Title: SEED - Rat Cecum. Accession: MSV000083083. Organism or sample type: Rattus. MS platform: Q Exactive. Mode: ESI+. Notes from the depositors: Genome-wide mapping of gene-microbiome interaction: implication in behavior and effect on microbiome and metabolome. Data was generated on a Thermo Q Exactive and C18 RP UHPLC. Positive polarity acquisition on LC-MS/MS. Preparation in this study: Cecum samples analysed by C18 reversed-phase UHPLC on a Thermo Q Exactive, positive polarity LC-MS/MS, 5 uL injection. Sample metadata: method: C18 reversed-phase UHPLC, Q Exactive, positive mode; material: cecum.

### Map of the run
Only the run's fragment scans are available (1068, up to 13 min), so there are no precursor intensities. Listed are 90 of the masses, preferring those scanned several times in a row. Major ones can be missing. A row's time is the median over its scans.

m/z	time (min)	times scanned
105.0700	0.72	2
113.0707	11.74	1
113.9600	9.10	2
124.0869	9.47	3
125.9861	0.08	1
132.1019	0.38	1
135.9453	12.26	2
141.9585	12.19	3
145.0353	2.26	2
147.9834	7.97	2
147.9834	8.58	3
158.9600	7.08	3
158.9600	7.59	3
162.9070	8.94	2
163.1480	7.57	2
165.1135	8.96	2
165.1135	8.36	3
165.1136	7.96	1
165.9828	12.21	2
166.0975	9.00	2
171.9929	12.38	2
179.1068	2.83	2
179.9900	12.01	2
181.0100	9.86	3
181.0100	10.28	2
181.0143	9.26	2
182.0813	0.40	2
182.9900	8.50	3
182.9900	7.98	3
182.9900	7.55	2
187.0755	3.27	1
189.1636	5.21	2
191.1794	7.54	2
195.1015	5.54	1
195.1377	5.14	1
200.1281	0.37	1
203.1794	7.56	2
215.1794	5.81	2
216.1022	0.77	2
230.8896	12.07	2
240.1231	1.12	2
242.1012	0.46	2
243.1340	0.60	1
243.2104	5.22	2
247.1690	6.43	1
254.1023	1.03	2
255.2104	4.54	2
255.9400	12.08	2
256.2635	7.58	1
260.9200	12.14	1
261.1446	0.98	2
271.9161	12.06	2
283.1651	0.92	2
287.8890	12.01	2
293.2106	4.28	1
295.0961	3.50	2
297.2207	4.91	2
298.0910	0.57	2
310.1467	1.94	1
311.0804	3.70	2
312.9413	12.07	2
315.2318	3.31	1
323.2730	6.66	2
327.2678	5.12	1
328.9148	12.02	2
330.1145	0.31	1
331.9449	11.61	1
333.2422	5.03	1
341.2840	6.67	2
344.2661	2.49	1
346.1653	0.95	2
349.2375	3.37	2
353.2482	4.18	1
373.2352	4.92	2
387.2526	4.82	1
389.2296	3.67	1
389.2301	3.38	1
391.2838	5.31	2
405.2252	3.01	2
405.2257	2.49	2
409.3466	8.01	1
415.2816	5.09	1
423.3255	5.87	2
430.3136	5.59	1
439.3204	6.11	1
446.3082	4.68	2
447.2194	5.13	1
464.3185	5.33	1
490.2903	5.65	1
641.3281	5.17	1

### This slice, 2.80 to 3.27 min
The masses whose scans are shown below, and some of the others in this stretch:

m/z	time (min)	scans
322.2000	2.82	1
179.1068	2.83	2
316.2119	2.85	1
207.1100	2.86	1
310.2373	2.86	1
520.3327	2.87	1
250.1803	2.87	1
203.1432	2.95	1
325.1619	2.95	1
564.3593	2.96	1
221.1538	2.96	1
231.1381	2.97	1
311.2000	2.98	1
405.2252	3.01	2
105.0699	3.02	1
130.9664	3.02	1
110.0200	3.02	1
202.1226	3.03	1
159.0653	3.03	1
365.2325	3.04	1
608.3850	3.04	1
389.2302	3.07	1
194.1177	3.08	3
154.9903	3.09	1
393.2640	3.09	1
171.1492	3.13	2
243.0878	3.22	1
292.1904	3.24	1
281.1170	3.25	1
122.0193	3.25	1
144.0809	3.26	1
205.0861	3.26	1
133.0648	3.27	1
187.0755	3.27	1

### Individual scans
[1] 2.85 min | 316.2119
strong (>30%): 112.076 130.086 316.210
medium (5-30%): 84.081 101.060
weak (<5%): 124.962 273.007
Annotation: C16H30NO5+; most likely C16H29NO5 as [M+H]+. No structure assigned. (p = 0.73).
Fragment ions: 84.081 C5H10N+ | 101.060 C5H9O2+ | 112.076 C6H10NO+ | 130.086 C6H12NO2+ loss of C10H18O3 | 316.210 C16H30NO5+ precursor

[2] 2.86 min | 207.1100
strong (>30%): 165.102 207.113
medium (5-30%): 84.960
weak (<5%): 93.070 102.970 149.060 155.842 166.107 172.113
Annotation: C11H15N2O2+; most likely C11H14N2O2 as [M+H]+. No structure assigned. (p = 0.85).
Fragment ions: 149.060 C9H9O2+ loss of C2H6N2 | 165.102 C9H13N2O+ loss of C2H2O | 207.113 C11H15N2O2+ precursor

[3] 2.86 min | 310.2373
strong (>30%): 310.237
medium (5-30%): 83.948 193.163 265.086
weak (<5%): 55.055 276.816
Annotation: Ion formula probably C18H32NO3+. This scan alone may not settle the call.

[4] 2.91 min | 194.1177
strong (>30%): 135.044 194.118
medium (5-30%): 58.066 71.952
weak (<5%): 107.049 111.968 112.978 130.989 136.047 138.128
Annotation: Tentatively (4-carboxyphenyl)methyl-trimethylazanium, C[N+](C)(C)Cc1ccc(C(=O)O)cc1 (C11H16NO2, [M]+). (p = 0.57).
Fragment ions: 58.066 C3H8N+ loss of C8H8O2 | 135.044 C8H7O2+ loss of C3H9N | 194.118 C11H16NO2+ precursor
Possible structures for C11H16NO2 [M]+ (probability): (4-carboxyphenyl)methyl-trimethylazanium, C[N+](C)(C)Cc1ccc(C(=O)O)cc1: 0.57 | (3-carboxyphenyl)methyl-trimethylazanium, C[N+](C)(C)Cc1cccc(C(=O)O)c1: 0.06 | none of these: 0.37

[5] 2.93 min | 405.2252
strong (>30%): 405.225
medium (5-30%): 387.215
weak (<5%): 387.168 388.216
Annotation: Ion formula probably C21H34NaO6+. (p = 0.69).
Fragment ions: 387.215 C21H32NaO5+ loss of H2O | 405.225 C21H34NaO6+ precursor

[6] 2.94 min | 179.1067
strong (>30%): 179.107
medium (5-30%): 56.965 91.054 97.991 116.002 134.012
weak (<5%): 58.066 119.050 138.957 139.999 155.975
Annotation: Composition C11H15O2+; not identified further. This scan alone may not settle the call.

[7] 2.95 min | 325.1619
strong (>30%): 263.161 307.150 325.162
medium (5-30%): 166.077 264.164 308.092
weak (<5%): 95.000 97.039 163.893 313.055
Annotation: Composition C15H26NaO6+; not identified further. This scan alone may not settle the call. (p = 0.91).
Fragment ions: 263.161 C14H24NaO3+ loss of CH2O3 | 325.162 C15H26NaO6+ precursor

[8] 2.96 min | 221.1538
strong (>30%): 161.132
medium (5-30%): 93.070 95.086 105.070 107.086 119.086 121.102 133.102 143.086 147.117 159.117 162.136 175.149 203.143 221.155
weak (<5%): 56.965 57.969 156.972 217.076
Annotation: C14H21O2+; most likely C14H20O2 as [M+H]+. No structure assigned. (p = 0.83).
Fragment ions: 93.070 C7H9+ loss of C7H12O2 | 95.086 C7H11+ loss of C7H10O2 | 105.070 C8H9+ loss of C6H12O2 | 107.086 C8H11+ loss of C6H10O2 | 119.086 C9H11+ loss of C5H10O2 | 121.102 C9H13+ loss of C5H8O2 | 133.102 C10H13+ loss of C4H8O2 | 143.086 C11H11+ | 147.117 C11H15+ loss of C3H6O2 | 159.117 C12H15+ loss of C2H6O2 | 161.132 C12H17+ loss of C2H4O2 | 175.149 C13H19+ loss of CH2O2 | 203.143 C14H19O+ loss of H2O | 221.155 C14H21O2+ precursor

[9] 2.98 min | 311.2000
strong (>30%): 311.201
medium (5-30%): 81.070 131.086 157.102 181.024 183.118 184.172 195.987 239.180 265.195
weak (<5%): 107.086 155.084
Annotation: Ion formula probably C21H27O2+. (p = 0.83).
Fragment ions: 81.070 C6H9+ | 107.086 C8H11+ | 131.086 C10H11+ loss of C11H16O2 | 157.102 C12H13+ loss of C9H14O2 | 183.118 C14H15+ loss of C7H12O2 | 239.180 C18H23+ loss of C3H4O2 | 265.195 C20H25+ loss of CH2O2 | 311.201 C21H27O2+ precursor
Possible structures for C21H26O2 [M+H]+ (probability): CC(=CCC=C(C)CC(=O)O)C=C1CCC(C)c2ccccc21: 0.16 | C#CC1(O)CCC2(C)C(=CC=C3C4CCC(=O)C4(C)CCC32)C1: 0.04 | CCC(C=C(C)C=Cc1ccccc1)=CC1C(C)OC(=O)C1C: 0.04 | none of these: 0.76

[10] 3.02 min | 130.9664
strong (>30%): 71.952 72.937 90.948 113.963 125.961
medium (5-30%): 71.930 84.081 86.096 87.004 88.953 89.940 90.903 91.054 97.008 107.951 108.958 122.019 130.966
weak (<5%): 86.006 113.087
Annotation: Reads as inorganic or metal-containing ion. (p = 0.80)

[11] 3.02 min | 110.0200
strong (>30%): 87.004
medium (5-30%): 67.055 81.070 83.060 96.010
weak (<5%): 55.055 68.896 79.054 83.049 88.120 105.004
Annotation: Reads as inorganic or metal-containing ion. This scan alone may not settle the call. (p = 0.90)

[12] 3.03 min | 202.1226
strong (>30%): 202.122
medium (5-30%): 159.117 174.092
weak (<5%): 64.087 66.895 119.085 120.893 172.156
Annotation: Ion formula probably C13H16NO+. (p = 0.88).
Fragment ions: 119.085 C9H11+ loss of C4H5NO | 159.117 C12H15+ loss of HNCO | 174.092 C11H12NO+ loss of C2H4 | 202.122 C13H16NO+ precursor

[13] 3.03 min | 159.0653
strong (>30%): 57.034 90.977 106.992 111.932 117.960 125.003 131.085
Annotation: Ion formula probably C7H11O4+. This scan alone may not settle the call.

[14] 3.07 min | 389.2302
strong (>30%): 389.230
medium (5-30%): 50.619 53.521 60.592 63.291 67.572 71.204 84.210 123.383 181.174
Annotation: Ion formula probably C21H34NaO5+. This scan alone may not settle the call.

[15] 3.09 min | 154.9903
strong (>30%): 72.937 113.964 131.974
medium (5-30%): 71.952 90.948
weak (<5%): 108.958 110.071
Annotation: Reads as inorganic or metal-containing ion. (p = 0.80)

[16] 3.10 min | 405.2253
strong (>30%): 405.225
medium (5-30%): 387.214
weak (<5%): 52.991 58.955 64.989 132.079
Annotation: Ion formula probably C21H34NaO6+. (p = 0.90).
Fragment ions: 387.214 C21H32NaO5+ loss of H2O | 405.225 C21H34NaO6+ precursor
Possible structures for C21H34O6 [M+Na]+ (probability): Stemphyloxin I, CCC(CO)C1C(C)(O)C(=O)C2CC(C)(O)CC(C)C2C1(C)C(=O)C=CO: 0.33 | Bicycloalternarene B, CC(=CCCC(C)(O)C1CC2=C(CCC(O)C2=O)O1)CCC(O)C(C)(C)O: 0.03 | none of these: 0.64

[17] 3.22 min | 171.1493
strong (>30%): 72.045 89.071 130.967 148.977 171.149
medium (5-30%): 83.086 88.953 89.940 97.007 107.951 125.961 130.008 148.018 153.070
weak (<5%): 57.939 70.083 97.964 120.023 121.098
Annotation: Ion formula probably C9H19N2O+. Some main peaks are unassigned, so the spectrum may be mixed.

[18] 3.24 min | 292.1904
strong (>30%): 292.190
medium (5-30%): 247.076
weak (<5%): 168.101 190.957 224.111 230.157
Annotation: Ion formula probably C17H26NO3+.

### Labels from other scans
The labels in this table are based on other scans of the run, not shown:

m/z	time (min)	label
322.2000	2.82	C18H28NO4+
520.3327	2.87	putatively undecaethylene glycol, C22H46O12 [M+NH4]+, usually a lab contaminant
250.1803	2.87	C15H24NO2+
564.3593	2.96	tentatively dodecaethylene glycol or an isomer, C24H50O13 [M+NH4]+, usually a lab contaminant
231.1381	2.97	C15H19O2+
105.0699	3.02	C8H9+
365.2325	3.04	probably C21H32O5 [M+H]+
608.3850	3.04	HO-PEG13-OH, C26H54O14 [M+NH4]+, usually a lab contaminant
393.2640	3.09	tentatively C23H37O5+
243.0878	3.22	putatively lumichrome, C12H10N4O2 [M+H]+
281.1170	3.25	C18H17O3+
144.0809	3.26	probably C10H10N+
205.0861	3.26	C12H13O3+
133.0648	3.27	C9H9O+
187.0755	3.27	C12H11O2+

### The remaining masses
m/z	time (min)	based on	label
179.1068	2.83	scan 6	probably C11H15O2+
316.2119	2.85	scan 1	probably C16H29NO5 [M+H]+
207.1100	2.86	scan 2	probably C11H14N2O2 [M+H]+
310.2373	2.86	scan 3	tentatively C18H32NO3+
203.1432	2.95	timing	probably [M+H-H2O]+ of the molecule that gives 221.1538 (C14H20O2)
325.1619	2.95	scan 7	probably C15H26NaO6+
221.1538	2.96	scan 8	probably C14H20O2 [M+H]+
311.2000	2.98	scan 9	tentatively C21H27O2+
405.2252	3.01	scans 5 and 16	tentatively C21H34NaO6+
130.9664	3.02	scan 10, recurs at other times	probably an inorganic or metal-containing ion (perhaps background, or a peak's tail)
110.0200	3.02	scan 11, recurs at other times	probably an inorganic or metal-containing ion (perhaps background, or a peak's tail)
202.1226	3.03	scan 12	tentatively C13H16NO+
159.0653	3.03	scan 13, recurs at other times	tentatively C7H11O4+ (perhaps background, or a peak's tail)
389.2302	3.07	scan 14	tentatively C21H34NaO5+
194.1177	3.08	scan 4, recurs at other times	tentatively (4-carboxyphenyl)methyl-trimethylazanium, C11H16NO2 [M]+, usually a lab contaminant (perhaps background, or a peak's tail)
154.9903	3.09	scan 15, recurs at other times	probably an inorganic or metal-containing ion (perhaps background, or a peak's tail)
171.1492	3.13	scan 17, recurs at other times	tentatively C9H19N2O+ (the spectrum may be mixed) (perhaps background, or a peak's tail)
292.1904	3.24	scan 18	tentatively C17H26NO3+
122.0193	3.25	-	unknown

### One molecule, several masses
- At 2.96 min, 2 masses probably come from one molecule, C14H20O2: 221.1538 [M+H]+ and 203.1432 [M+H-H2O]+.